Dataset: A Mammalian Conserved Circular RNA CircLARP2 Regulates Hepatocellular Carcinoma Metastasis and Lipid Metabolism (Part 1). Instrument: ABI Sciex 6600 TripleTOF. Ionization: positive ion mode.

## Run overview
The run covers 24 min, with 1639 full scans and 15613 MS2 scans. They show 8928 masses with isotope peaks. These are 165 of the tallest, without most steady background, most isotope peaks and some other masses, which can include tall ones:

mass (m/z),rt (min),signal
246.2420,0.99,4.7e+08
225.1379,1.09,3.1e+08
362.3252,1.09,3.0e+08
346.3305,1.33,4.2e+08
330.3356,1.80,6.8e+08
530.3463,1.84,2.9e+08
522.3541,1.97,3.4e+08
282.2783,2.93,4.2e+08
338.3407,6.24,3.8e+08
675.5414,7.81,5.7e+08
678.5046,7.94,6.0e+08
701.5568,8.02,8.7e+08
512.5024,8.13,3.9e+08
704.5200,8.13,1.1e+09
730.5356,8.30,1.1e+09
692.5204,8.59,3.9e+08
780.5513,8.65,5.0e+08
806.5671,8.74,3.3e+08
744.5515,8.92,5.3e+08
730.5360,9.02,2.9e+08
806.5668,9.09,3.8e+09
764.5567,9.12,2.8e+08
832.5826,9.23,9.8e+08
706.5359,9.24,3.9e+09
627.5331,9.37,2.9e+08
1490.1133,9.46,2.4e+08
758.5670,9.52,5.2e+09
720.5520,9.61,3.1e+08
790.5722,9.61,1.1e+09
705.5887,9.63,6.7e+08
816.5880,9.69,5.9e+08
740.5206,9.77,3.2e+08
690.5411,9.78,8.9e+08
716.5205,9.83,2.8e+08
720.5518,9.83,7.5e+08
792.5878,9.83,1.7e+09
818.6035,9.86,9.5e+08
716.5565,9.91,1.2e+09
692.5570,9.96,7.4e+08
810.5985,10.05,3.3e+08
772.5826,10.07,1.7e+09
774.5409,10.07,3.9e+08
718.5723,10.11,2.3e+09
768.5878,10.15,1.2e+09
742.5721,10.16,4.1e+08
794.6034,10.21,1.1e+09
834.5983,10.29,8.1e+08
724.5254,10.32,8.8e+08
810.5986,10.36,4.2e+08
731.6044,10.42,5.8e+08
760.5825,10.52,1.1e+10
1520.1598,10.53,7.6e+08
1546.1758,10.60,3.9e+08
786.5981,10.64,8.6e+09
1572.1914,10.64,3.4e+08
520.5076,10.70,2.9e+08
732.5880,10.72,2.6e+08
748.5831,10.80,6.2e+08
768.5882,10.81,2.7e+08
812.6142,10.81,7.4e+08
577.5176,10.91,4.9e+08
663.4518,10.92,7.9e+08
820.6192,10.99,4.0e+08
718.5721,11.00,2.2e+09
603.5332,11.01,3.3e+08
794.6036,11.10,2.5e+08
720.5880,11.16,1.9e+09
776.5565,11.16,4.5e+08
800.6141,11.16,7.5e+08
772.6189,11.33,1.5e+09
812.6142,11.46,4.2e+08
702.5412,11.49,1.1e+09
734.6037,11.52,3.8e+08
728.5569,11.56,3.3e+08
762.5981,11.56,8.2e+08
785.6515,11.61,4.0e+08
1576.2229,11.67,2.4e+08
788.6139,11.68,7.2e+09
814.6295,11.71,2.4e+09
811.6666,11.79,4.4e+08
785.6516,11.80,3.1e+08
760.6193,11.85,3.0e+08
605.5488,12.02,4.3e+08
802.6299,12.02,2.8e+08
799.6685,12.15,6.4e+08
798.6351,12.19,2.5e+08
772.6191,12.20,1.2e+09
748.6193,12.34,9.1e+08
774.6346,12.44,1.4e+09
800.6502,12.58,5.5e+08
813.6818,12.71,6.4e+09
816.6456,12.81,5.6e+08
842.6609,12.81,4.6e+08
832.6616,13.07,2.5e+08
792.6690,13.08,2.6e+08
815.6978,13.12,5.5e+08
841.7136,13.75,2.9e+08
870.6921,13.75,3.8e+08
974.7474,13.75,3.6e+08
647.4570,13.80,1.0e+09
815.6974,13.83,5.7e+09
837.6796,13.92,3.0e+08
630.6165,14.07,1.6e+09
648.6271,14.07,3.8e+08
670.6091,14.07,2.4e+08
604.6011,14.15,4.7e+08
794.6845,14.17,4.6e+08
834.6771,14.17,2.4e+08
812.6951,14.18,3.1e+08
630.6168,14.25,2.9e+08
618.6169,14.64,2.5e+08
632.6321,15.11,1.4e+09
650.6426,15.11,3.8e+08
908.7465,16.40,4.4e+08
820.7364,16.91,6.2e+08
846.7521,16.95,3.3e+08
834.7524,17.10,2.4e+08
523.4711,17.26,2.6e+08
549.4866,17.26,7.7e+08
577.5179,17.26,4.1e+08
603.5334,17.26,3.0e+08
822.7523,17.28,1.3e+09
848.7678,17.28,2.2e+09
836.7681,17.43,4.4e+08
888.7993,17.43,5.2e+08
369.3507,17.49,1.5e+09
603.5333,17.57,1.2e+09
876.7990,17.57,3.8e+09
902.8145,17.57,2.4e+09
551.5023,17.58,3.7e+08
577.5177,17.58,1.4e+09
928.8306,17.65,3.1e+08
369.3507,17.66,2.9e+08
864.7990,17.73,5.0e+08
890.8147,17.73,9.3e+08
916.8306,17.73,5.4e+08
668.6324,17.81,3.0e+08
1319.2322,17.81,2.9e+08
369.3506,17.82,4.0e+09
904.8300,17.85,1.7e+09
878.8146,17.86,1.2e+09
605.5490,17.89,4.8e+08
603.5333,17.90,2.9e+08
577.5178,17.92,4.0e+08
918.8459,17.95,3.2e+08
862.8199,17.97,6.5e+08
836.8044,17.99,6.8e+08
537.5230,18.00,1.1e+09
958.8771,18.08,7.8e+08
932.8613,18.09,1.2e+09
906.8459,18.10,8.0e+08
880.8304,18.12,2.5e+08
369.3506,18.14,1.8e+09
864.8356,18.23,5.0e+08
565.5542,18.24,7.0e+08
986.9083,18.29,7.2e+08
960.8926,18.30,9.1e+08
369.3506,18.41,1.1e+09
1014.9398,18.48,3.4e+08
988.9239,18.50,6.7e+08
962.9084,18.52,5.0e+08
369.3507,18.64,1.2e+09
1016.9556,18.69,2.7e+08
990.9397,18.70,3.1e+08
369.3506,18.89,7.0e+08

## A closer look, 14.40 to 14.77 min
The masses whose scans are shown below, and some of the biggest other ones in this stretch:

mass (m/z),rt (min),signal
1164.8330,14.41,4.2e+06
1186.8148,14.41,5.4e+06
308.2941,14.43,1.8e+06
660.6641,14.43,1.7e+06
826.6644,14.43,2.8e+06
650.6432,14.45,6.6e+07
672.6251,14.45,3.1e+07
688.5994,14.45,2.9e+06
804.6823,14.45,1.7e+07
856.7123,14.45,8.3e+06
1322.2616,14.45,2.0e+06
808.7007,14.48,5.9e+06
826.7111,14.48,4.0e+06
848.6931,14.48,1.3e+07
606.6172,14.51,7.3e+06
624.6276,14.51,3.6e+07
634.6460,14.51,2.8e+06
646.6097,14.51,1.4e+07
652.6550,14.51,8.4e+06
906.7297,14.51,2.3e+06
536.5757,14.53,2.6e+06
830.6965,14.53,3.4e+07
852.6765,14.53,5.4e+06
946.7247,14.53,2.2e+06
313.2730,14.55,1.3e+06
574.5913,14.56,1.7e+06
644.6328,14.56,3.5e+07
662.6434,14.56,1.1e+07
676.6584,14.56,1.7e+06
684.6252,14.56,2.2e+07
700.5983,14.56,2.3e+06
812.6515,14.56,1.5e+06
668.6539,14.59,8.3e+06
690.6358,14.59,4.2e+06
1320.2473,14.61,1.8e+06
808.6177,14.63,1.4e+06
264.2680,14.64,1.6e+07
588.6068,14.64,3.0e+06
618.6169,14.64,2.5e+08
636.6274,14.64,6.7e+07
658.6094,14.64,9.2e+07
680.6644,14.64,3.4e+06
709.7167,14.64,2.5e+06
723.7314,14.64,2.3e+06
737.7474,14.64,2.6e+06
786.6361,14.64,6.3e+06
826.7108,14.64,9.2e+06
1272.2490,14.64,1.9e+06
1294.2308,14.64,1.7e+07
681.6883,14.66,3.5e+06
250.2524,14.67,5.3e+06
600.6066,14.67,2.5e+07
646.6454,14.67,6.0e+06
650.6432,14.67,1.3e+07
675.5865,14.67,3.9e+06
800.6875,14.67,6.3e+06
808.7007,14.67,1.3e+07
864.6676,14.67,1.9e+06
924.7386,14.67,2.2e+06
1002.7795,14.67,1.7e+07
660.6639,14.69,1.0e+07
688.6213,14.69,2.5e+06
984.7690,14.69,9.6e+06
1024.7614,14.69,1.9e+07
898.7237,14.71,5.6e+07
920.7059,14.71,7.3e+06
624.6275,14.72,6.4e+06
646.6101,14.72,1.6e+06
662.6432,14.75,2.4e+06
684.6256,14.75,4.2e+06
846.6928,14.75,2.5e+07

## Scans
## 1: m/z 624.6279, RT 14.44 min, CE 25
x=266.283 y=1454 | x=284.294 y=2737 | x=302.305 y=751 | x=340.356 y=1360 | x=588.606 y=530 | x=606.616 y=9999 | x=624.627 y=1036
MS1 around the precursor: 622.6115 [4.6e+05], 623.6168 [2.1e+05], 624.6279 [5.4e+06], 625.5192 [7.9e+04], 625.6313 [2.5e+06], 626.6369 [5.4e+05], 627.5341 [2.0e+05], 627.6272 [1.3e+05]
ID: A weak lead: Cer 40:0;O2, C40H81NO3, [M+H]+.

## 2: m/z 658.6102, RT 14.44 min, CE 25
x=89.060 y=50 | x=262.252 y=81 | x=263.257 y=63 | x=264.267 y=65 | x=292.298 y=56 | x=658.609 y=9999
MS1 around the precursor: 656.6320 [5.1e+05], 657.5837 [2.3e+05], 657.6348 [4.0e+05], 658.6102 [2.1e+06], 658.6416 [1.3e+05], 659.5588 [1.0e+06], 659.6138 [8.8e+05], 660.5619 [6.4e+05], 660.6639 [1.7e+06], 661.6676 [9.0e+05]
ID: [M+Na]+ of Cer 41:1;O2, C41H81NO3. Another ion of the same compound would help confirm this. (p = 0.92).
Annotated peaks: 658.609 = precursor; 292.298 = C18H39NNa+; 264.267 = C16H35NNa+; 262.252 = C18H32N+

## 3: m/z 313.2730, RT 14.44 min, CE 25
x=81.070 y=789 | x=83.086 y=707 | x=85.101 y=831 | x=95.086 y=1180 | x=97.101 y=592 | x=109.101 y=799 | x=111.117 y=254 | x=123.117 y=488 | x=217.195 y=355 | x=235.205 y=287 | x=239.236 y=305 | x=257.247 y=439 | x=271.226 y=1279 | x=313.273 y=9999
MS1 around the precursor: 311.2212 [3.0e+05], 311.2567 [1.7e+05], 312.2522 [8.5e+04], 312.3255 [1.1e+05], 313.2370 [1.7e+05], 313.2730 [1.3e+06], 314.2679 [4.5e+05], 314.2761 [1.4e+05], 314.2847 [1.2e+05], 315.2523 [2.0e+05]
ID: Probably MG 16:0, C19H38O4, as [M+H-H2O]+. (p = 0.72).
Annotated peaks: 313.273 = precursor; 271.226 = C16H31O3+ (loss of C3H6); 257.247 = C16H33O2+ (loss of C3H4O); 235.205 = C16H27O+; 217.195 = C16H25+; 123.117 = C9H15+ (loss of C10H22O3); 111.117 = C8H15+; 109.101 = C8H13+; 97.101 = C7H13+; 95.086 = C7H11+; 85.101 = C6H13+; 83.086 = C6H11+; 81.070 = C6H9+

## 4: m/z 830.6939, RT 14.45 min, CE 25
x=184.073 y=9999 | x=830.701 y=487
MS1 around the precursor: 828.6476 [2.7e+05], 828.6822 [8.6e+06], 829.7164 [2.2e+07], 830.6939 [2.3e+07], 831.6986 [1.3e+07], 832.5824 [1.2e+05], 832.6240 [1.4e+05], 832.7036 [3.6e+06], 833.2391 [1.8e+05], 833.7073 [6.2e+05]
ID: [M+H]+ of PC O-40:1, C48H96NO7P. (p = 0.95).
Annotated peaks: 830.701 = precursor; 184.073 = C5H15NO4P+

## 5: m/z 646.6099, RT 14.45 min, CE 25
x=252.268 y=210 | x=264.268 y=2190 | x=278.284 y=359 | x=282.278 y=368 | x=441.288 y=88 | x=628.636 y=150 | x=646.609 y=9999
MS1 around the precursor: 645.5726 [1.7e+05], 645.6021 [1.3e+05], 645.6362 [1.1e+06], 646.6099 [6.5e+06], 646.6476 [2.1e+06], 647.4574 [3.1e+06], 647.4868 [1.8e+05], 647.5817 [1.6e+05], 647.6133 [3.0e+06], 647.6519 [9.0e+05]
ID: Appears at about the same time as scan 1, and together they fit one molecule, C40H81NO3, as [M+H]+ there and [M+Na]+ here. A weak lead: Cer 40:0;O2, C40H81NO3, [M+Na]+. Another ion of the same compound would help confirm this. (p = 0.70).
Annotated peaks: 646.609 = precursor; 278.284 = C19H36N+; 264.268 = C18H34N+; 252.268 = C17H34N+

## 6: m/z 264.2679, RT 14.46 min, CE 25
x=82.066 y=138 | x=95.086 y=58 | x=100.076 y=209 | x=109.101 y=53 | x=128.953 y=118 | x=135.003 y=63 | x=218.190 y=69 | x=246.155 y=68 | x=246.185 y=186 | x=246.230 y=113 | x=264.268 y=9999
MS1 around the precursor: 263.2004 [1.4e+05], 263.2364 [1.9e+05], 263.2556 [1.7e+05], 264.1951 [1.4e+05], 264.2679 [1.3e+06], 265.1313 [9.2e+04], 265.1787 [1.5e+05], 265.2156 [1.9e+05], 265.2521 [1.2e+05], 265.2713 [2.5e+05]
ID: Ion formula C18H34N+; adduct and structure open. This scan alone may not settle the call.

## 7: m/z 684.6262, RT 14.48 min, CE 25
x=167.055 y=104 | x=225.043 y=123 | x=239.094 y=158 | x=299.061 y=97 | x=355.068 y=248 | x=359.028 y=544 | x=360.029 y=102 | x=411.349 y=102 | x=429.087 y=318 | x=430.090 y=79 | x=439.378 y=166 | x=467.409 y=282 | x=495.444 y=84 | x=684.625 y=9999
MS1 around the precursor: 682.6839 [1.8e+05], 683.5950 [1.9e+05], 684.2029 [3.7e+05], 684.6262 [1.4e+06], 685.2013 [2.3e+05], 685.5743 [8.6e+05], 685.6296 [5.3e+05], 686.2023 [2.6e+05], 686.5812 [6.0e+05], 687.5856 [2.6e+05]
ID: Ion formula C43H83NNaO3+; adduct and structure open. Another ion of the same compound would help confirm this.

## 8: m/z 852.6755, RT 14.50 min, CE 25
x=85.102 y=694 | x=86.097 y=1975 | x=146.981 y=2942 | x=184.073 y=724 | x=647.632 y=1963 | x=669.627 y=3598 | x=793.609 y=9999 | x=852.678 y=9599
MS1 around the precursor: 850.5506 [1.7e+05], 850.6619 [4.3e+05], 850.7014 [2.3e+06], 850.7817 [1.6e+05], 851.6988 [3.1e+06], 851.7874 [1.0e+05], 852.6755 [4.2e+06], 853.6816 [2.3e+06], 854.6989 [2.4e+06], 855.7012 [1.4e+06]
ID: Comes out with scan 4, and together they fit one molecule, C48H96NO7P, as [M+H]+ there and [M+Na]+ here. So this ion is probably C48H96NNaO7P+.
Annotated peaks: 852.678 = precursor; 793.609 = C45H87NaO7P+ (loss of C3H9N); 146.981 = C2H5NaO4P+; 86.097 = C5H12N+; 85.102 = C6H13+

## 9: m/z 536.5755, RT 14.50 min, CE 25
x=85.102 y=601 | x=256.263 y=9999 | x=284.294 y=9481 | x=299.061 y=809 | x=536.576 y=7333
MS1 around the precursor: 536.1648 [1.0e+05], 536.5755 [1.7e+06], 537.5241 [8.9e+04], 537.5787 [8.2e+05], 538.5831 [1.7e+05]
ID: Best ion formula, uncertain: C36H74NO+. (p = 0.60).
Candidates for C36H73NO [M+H]+, with the chance of each: 12% CCCCCCCCCCCCCCCCCCCCNC(=O)CCCCCCCCCCCCCCC (in silico); 10% N-octadecyloctadecanamide, CCCCCCCCCCCCCCCCCCNC(=O)CCCCCCCCCCCCCCCCC; 78% not listed
Annotated peaks: 536.576 = precursor; 284.294 = C18H38NO+; 256.263 = C16H34NO+; 85.102 = C6H13+

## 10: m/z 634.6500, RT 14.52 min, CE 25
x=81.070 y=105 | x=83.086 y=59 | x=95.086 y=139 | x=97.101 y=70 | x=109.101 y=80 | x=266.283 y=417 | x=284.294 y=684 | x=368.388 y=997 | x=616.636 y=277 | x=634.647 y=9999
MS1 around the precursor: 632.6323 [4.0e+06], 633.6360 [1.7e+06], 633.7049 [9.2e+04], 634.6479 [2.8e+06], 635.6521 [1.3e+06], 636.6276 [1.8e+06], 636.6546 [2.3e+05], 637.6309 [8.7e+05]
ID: [M+H-H2O]+ of Cer 42:0;O2, C42H85NO3. (p = 0.91).
Annotated peaks: 634.647 = precursor; 368.388 = C24H50NO+; 284.294 = C18H38NO+; 266.283 = C18H36N+; 109.101 = C8H13+; 97.101 = C7H13+; 95.086 = C7H11+; 83.086 = C6H11+; 81.070 = C6H9+

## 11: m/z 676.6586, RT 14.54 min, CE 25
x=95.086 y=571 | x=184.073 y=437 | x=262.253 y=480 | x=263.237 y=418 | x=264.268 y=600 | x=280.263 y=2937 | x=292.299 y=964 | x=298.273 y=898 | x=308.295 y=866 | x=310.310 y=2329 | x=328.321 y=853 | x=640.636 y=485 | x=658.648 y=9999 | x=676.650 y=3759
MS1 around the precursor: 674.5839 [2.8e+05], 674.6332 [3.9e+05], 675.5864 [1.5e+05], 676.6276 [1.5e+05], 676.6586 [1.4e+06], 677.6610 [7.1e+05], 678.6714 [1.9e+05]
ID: C44H86NO3+; most likely C44H85NO3 as [M+H]+. No structure assigned. (p = 0.98). Class: Sphingolipids.
Annotated peaks: 658.648 = C44H84NO2+ (loss of H2O); 328.321 = C20H42NO2+; 308.295 = C20H38NO+; 280.263 = C18H34NO+; 264.268 = C18H34N+; 263.237 = C18H31O+; 262.253 = C18H32N+; 95.086 = C7H11+

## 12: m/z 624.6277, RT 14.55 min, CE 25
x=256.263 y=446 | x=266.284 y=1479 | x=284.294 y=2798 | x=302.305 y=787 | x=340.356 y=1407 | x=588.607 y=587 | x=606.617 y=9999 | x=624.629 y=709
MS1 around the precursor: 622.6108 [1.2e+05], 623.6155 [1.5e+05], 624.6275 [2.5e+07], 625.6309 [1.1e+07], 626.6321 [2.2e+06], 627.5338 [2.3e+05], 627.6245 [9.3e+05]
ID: A weak lead: Cer 40:0;O2, C40H81NO3, [M+H]+.

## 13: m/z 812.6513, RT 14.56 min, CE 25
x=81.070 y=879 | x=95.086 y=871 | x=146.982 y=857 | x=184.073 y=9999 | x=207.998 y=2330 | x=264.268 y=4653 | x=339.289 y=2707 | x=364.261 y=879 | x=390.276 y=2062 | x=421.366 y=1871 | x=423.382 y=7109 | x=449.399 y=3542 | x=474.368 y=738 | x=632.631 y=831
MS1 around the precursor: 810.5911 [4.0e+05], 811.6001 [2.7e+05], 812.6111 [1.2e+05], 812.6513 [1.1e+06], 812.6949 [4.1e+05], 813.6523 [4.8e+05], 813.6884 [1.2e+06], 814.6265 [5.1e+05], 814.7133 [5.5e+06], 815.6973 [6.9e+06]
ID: C47H91NO7P+; most likely C47H90NO7P as [M+H]+. No structure assigned. (p = 0.92). Class: Glycerophospholipids.
Annotated peaks: 449.399 = C29H53O3+; 390.276 = C20H41NO4P+; 364.261 = C18H39NO4P+; 339.289 = C21H39O3+; 264.268 = C18H34N+; 184.073 = C5H15NO4P+; 95.086 = C7H11+; 81.070 = C6H9+

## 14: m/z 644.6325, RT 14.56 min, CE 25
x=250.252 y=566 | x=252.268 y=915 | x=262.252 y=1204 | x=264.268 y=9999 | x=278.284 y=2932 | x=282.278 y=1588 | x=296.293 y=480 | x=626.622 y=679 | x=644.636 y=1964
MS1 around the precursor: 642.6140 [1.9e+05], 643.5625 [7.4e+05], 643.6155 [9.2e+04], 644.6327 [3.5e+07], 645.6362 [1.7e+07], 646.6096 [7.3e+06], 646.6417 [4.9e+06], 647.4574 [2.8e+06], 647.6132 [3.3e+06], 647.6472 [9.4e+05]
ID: Ion formula C43H82NO2+; adduct and structure open. (p = 0.99). Class: Sphingolipids.
Annotated peaks: 644.636 = precursor; 626.622 = C43H80NO+ (loss of H2O); 282.278 = C18H36NO+; 278.284 = C19H36N+; 264.268 = C18H34N+; 262.252 = C18H32N+; 252.268 = C17H34N+

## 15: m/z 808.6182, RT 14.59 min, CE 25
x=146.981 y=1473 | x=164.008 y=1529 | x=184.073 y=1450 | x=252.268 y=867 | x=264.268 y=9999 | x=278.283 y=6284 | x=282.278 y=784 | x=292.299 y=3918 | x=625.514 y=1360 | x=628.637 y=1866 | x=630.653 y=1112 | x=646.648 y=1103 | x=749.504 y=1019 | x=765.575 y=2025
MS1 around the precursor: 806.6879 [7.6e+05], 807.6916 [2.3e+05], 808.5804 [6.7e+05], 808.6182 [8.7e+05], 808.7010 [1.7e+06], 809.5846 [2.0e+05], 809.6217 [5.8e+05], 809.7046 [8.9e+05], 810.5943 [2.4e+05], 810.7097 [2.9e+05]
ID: Probably PE O-40:2, C45H88NO7P, as [M+Na]+. Another ion of the same compound would help confirm this. (p = 0.83) The spectrum may be mixed.
Annotated peaks: 630.653 = C41H85NNaO+ (loss of C4H3O6P); 628.637 = C41H83NNaO+ (loss of C4H5O6P); 282.278 = C18H36NO+; 278.283 = C19H36N+; 264.268 = C18H34N+; 252.268 = C17H34N+; 164.008 = C2H8NNaO4P+; 146.981 = C2H5NaO4P+

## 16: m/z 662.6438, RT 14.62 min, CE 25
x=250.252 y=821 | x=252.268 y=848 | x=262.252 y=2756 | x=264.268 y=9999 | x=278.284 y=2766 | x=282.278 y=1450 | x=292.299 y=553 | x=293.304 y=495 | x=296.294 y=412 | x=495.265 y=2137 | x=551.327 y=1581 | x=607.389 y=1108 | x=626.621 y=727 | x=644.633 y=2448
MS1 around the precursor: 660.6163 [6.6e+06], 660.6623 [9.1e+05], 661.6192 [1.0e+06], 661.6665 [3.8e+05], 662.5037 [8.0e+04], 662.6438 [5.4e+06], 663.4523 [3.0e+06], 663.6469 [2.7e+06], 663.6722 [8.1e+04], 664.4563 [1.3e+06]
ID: Appears at about the same time as scan 7, and the two masses fit one molecule, C43H83NO3, as [M+Na]+ there and [M+H]+ here. Lipid: Cer 18:1;O2/25:1 (C43H83NO3, [M+H]+). Double-bond positions are not determined.
Annotated peaks: 644.633 = C43H82NO2+ (loss of H2O); 282.278 = C18H36NO+; 278.284 = C19H36N+; 264.268 = C18H34N+; 262.252 = C18H32N+; 252.268 = C17H34N+

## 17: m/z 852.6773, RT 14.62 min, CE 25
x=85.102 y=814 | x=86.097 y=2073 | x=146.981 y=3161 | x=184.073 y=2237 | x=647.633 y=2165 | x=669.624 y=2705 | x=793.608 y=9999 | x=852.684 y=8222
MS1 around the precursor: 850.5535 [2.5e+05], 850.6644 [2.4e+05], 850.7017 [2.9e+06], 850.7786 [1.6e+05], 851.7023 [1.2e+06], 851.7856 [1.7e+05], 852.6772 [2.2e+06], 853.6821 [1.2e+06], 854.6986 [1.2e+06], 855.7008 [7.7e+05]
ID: Elutes with scan 4, and the two masses fit one molecule, C48H96NO7P, as [M+H]+ there and [M+Na]+ here. That would make the ion C48H96NNaO7P+.
Annotated peaks: 852.684 = precursor; 793.608 = C45H87NaO7P+ (loss of C3H9N); 146.981 = C2H5NaO4P+; 86.097 = C5H12N+; 85.102 = C6H13+

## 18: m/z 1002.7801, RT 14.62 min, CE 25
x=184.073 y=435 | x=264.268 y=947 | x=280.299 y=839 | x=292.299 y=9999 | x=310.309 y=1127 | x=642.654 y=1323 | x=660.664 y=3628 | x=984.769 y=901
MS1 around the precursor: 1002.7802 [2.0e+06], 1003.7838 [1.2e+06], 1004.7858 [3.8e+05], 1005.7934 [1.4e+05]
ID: A weak lead: Hex2Cer 44:1;O2, C56H107NO13, [M+H]+. (p = 0.60).
Annotated peaks: 984.769 = C56H106NO12+ (loss of H2O); 660.664 = C44H86NO2+; 642.654 = C44H84NO+; 292.299 = C20H38N+; 280.299 = C19H38N+; 264.268 = C18H34N+

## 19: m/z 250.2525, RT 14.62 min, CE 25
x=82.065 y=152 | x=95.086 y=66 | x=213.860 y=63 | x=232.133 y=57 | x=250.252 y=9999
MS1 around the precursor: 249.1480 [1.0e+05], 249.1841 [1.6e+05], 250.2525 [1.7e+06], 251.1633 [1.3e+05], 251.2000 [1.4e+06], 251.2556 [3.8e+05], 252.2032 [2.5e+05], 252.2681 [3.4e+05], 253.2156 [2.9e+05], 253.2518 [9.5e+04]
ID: Ion formula C17H32N+; adduct and structure open. Possibly formed in the source. (p = 0.97).
Annotated peaks: 250.252 = precursor; 95.086 = C7H11+ (loss of C10H21N); 82.065 = C5H8N+ (loss of C12H24)

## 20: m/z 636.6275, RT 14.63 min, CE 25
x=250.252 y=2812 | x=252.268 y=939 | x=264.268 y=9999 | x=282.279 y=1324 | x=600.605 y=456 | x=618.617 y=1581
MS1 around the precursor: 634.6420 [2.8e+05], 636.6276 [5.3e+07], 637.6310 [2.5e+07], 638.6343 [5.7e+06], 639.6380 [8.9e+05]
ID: Elutes with scan 2, and together they fit one molecule, C41H81NO3, as [M+Na]+ there and [M+H]+ here. ceramide; Cer 18:1;O2/23:0; C41H81NO3; [M+H]+.
Annotated peaks: 618.617 = C41H80NO2+ (loss of H2O); 282.279 = C18H36NO+; 264.268 = C18H34N+; 252.268 = C17H34N+; 250.252 = C17H32N+

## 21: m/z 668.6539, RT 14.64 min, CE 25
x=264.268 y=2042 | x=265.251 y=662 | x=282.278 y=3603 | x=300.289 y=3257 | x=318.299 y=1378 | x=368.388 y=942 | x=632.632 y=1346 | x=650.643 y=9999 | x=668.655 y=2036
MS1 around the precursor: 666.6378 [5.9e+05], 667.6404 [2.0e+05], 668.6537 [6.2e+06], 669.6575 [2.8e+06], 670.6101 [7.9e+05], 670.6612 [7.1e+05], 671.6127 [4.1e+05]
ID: Ion formula C42H86NO4+; adduct and structure open.

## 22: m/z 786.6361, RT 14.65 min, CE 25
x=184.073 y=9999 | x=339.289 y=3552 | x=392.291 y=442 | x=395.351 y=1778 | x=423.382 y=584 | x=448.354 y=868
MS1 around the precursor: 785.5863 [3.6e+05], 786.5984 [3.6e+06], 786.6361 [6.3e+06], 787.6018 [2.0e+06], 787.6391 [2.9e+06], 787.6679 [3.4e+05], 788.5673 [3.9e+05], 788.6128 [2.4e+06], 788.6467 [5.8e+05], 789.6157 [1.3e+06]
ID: Appears at about the same time as scan 15, and together they fit one molecule, C45H88NO7P, as [M+Na]+ there and [M+H]+ here. So this ion is probably C45H89NO7P+.
Annotated peaks: 448.354 = C24H51NO4P+; 395.351 = C25H47O3+; 392.291 = C20H43NO4P+; 339.289 = C21H39O3+; 184.073 = C5H15NO4P+

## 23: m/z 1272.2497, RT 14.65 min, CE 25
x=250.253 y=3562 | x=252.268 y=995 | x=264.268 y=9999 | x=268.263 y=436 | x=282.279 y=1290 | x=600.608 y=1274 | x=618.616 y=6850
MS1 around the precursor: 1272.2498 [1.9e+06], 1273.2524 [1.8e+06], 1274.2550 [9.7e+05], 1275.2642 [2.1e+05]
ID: Best ion formula, uncertain: C82H163N2O6+. (p = 0.79).
Annotated peaks: 282.279 = C18H36NO+; 268.263 = C17H34NO+; 264.268 = C18H34N+; 250.253 = C17H32N+

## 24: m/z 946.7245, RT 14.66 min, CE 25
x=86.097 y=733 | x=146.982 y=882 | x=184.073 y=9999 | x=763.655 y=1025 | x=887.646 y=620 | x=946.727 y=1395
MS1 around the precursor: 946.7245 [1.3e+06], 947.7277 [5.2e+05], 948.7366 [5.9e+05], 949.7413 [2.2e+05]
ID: Best ion formula, uncertain: C54H102NNaO8P+. Another ion of the same compound would help confirm this. (p = 0.84).
Annotated peaks: 946.727 = precursor; 146.982 = C2H5NaO4P+; 86.097 = C5H12N+

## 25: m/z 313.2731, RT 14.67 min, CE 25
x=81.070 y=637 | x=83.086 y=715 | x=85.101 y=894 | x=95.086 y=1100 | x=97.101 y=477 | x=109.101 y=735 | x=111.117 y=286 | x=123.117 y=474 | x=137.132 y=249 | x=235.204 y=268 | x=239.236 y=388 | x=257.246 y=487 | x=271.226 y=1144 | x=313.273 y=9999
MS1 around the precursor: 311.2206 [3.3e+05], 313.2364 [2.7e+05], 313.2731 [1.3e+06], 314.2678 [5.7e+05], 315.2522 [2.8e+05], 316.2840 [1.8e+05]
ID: Ion formula C19H37O3+; adduct and structure open. (p = 1.00).
Annotated peaks: 313.273 = precursor; 137.132 = C10H17+ (loss of C9H20O3); 123.117 = C9H15+ (loss of C10H22O3); 111.117 = C8H15+; 109.101 = C8H13+; 97.101 = C7H13+; 95.086 = C7H11+; 85.101 = C6H13+; 83.086 = C6H11+; 81.070 = C6H9+

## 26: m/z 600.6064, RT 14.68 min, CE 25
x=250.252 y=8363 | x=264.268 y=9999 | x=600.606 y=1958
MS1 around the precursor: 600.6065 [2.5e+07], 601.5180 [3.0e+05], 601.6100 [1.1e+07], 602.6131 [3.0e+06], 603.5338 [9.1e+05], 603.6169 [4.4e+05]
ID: Probably Cer 41:1;O2, C41H81NO3, as [M+H-2H2O]+. (p = 0.80).
Annotated peaks: 600.606 = precursor; 264.268 = C18H34N+; 250.252 = C17H32N+

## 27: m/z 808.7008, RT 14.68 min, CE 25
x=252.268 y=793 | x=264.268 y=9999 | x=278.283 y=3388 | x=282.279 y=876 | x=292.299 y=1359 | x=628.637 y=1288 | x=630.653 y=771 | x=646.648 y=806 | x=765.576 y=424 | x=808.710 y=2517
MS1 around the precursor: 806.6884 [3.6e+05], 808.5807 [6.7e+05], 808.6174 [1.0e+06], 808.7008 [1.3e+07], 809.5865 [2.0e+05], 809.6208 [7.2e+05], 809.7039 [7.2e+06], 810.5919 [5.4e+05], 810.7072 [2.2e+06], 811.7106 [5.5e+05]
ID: C49H94NO7+; most likely C49H95NO8 as [M+H-H2O]+. No structure assigned. (p = 0.95).
Annotated peaks: 808.710 = precursor; 646.648 = C43H84NO2+ (loss of C6H10O5); 630.653 = C43H84NO+ (loss of C6H10O6); 628.637 = C43H82NO+ (loss of C6H12O6); 282.279 = C18H36NO+; 278.283 = C19H36N+; 264.268 = C18H34N+; 252.268 = C17H34N+

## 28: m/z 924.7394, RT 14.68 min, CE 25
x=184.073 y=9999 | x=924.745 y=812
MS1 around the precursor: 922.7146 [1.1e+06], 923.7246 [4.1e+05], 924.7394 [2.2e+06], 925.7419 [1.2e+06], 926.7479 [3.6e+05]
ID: [M+H]+ of PC 46:3, C54H102NO8P. (p = 0.97).
Annotated peaks: 924.745 = precursor; 184.073 = C5H15NO4P+

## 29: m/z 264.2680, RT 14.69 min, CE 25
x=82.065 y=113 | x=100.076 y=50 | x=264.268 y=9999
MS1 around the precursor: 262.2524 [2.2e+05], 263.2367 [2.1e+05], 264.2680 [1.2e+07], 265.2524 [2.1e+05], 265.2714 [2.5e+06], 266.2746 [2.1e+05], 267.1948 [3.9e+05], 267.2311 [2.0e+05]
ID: Ion formula C18H34N+; adduct and structure open. Possibly formed in the source. (p = 0.99).
Annotated peaks: 264.268 = precursor; 82.065 = C5H8N+ (loss of C13H26)

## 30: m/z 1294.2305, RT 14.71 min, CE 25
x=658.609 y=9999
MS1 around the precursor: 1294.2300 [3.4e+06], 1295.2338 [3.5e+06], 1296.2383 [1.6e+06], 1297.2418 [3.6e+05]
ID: This mass peaks at the same time as that of scan 2, and together they fit one molecule, C41H81NO3, as [M+Na]+ there and [2M+Na]+ here. So this ion is probably C82H162N2NaO6+.

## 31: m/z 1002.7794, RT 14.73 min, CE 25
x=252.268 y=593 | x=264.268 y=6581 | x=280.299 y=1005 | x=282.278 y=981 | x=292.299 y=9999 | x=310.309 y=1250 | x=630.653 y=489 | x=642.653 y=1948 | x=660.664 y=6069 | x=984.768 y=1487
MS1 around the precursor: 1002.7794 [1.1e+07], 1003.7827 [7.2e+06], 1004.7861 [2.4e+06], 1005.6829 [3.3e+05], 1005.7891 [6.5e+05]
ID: A weak lead: Hex2Cer 44:1;O2, C56H107NO13, [M+H]+. (p = 0.61).
Annotated peaks: 660.664 = C44H86NO2+; 642.653 = C44H84NO+; 630.653 = C43H84NO+; 292.299 = C20H38N+; 282.278 = C18H36NO+; 280.299 = C19H38N+; 264.268 = C18H34N+; 252.268 = C17H34N+

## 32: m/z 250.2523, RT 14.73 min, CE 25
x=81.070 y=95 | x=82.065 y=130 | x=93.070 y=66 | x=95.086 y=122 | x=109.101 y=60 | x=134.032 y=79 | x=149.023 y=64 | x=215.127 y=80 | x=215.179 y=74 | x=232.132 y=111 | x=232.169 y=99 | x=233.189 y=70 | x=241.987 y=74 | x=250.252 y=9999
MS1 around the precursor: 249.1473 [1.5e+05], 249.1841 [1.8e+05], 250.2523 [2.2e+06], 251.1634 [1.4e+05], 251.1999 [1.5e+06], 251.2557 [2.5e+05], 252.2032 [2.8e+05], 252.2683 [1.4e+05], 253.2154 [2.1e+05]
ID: Comes out with scan 26, whose fragments include this mass, so it may be a piece broken off in the ion source. From this scan alone: Best ion formula, uncertain: C17H32N+. Possibly formed in the source.

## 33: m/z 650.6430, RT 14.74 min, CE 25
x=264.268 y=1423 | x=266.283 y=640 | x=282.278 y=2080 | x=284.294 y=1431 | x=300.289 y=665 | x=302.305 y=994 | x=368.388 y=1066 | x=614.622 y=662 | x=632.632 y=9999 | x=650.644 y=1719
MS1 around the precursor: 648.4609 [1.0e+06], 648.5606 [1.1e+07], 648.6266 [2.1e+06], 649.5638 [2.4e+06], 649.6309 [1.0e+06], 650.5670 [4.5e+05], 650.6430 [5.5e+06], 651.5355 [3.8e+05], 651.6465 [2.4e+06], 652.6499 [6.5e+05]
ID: Ion formula C42H84NO3+; adduct and structure open.

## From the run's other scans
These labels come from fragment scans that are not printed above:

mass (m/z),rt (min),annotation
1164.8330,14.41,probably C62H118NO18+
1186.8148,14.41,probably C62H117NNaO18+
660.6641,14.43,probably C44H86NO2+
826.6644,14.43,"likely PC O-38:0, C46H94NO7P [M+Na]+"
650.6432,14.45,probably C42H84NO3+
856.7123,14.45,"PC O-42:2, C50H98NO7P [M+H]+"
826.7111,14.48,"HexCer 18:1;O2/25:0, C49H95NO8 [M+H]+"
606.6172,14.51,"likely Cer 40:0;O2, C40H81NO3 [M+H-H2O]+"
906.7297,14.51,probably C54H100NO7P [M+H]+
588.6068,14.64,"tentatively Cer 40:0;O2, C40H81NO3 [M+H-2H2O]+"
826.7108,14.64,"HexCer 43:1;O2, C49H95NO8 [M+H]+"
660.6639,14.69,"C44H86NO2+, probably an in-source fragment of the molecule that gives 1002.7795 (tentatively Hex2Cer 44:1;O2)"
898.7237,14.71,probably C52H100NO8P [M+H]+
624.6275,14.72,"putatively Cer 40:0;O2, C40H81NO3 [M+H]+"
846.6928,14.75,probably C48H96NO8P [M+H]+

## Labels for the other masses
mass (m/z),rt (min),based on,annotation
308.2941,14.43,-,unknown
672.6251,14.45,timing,probably [M+Na]+ of the molecule that gives 650.6432 (C42H83NO3)
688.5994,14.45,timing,probably [M+K]+ of the molecule that gives 650.6432 (C42H83NO3)
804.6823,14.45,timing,probably [M+H]+ of the molecule that gives 826.6644 (likely PC O-38:0)
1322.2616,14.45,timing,probably [2M+Na]+ of the molecule that gives 650.6432 (C42H83NO3)
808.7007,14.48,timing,probably [M+H-H2O]+ of the molecule that gives 826.7111 (HexCer 18:1;O2/25:0)
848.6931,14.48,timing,probably [M+Na]+ of the molecule that gives 826.7111 (HexCer 18:1;O2/25:0)
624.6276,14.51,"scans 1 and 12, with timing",probably [M+H]+ of the molecule that gives 606.6172 (likely Cer 40:0;O2)
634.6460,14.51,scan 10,"Cer 42:0;O2, C42H85NO3 [M+H-H2O]+"
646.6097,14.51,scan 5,"tentatively Cer 40:0;O2, C40H81NO3 [M+Na]+"
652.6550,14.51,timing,probably [M+H]+ of the molecule that gives 634.6460 (Cer 42:0;O2)
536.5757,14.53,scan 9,tentatively C36H74NO+
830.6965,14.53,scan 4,"PC O-40:1, C48H96NO7P [M+H]+"
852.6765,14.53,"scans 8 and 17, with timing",probably [M+Na]+ of the molecule that gives 830.6965 (PC O-40:1)
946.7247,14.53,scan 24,tentatively C54H102NNaO8P+
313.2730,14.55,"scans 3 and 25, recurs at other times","likely MG 16:0, C19H38O4 [M+H-H2O]+ (perhaps background, or a peak's tail)"
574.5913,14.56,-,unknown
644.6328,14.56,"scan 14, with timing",probably [M+H-H2O]+ of the molecule that gives 662.6434 (Cer 18:1;O2/25:1)
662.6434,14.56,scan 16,"Cer 18:1;O2/25:1, C43H83NO3 [M+H]+"
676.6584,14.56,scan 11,probably C44H85NO3 [M+H]+
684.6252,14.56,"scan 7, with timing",probably [M+Na]+ of the molecule that gives 662.6434 (Cer 18:1;O2/25:1)
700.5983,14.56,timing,probably [M+K]+ of the molecule that gives 662.6434 (Cer 18:1;O2/25:1)
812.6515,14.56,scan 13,probably C47H90NO7P [M+H]+
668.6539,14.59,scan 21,probably C42H86NO4+
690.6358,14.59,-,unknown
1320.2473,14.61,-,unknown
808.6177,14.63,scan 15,"likely PE O-40:2, C45H88NO7P [M+Na]+ (the spectrum may be mixed)"
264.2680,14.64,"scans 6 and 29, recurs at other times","probably C18H34N+ (perhaps background, or a peak's tail)"
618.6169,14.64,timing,probably [M+H-H2O]+ of the molecule that gives 600.6066 (likely Cer 41:1;O2)
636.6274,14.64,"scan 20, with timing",probably [M+H]+ of the molecule that gives 658.6094 (likely Cer 41:1;O2)
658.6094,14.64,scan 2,"likely Cer 41:1;O2, C41H81NO3 [M+Na]+"
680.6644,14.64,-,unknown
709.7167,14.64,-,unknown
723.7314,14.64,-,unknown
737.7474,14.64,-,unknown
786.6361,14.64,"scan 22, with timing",probably [M+H]+ of the molecule that gives 808.6177 (likely PE O-40:2)
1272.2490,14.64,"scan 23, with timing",probably [2M+H]+ of the molecule that gives 600.6066 (likely Cer 41:1;O2)
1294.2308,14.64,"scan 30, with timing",probably [2M+Na]+ of the molecule that gives 658.6094 (likely Cer 41:1;O2)
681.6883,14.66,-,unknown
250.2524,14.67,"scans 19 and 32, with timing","C17H32N+, probably an in-source fragment of the molecule that gives 600.6066 (likely Cer 41:1;O2)"
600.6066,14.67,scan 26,"likely Cer 41:1;O2, C41H81NO3 [M+H-2H2O]+"
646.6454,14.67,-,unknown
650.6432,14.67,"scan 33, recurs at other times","probably C42H84NO3+ (perhaps background, or a peak's tail)"
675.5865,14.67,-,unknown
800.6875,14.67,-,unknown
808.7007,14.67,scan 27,probably C49H95NO8 [M+H-H2O]+
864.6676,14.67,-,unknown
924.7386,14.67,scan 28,"PC 46:3, C54H102NO8P [M+H]+"
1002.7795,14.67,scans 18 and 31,"tentatively Hex2Cer 44:1;O2, C56H107NO13 [M+H]+"
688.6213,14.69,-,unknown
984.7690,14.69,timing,probably [M+H-H2O]+ of the molecule that gives 1002.7795 (tentatively Hex2Cer 44:1;O2)
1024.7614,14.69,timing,probably [M+Na]+ of the molecule that gives 1002.7795 (tentatively Hex2Cer 44:1;O2)
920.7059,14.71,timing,probably [M+Na]+ of the molecule that gives 898.7237 (C52H100NO8P)
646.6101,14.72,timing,probably [M+Na]+ of the molecule that gives 624.6275 (putatively Cer 40:0;O2)
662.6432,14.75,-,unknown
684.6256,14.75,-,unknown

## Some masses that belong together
- At 14.43 min, 2 masses probably come from one molecule, likely PC O-38:0 (C46H94NO7P): 826.6644 [M+Na]+ and 804.6823 [M+H]+.
- At 14.45 min, 4 masses probably come from one molecule, C42H83NO3: 650.6432 [M+H]+, 672.6251 [M+Na]+, 688.5994 [M+K]+ and 1322.2616 [2M+Na]+.
- At 14.48 min, 3 masses probably come from one molecule, HexCer 18:1;O2/25:0 (C49H95NO8): 826.7111 [M+H]+, 848.6931 [M+Na]+ and 808.7007 [M+H-H2O]+.
- At 14.51 min, 2 masses probably come from one molecule, Cer 42:0;O2 (C42H85NO3): 634.6460 [M+H-H2O]+ and 652.6550 [M+H]+.
- At 14.51 min, 2 masses probably come from one molecule, likely Cer 40:0;O2 (C40H81NO3): 606.6172 [M+H-H2O]+ and 624.6276 [M+H]+.
- At 14.53 min, 2 masses probably come from one molecule, PC O-40:1 (C48H96NO7P): 830.6965 [M+H]+ and 852.6765 [M+Na]+.
- At 14.56 min, 4 masses probably come from one molecule, Cer 18:1;O2/25:1 (C43H83NO3): 662.6434 [M+H]+, 684.6252 [M+Na]+, 700.5983 [M+K]+ and 644.6328 [M+H-H2O]+.
- At 14.63 min, 2 masses probably come from one molecule, likely PE O-40:2 (C45H88NO7P): 808.6177 [M+Na]+ and 786.6361 [M+H]+.
- At 14.64 min, 3 masses probably come from one molecule, likely Cer 41:1;O2 (C41H81NO3): 658.6094 [M+Na]+, 636.6274 [M+H]+ and 1294.2308 [2M+Na]+.
- At 14.67 min, 4 masses probably come from one molecule, likely Cer 41:1;O2 (C41H81NO3): 600.6066 [M+H-2H2O]+, 618.6169 [M+H-H2O]+, 1272.2490 [2M+H]+ and 250.2524 fragment.
- At 14.67 min, 4 masses probably come from one molecule, tentatively Hex2Cer 44:1;O2 (C56H107NO13): 1002.7795 [M+H]+, 1024.7614 [M+Na]+, 984.7690 [M+H-H2O]+ and 660.6639 fragment.
- At 14.71 min, 2 masses probably come from one molecule, C52H100NO8P: 898.7237 [M+H]+ and 920.7059 [M+Na]+.
- At 14.72 min, 2 masses probably come from one molecule, putatively Cer 40:0;O2 (C40H81NO3): 624.6275 [M+H]+ and 646.6101 [M+Na]+.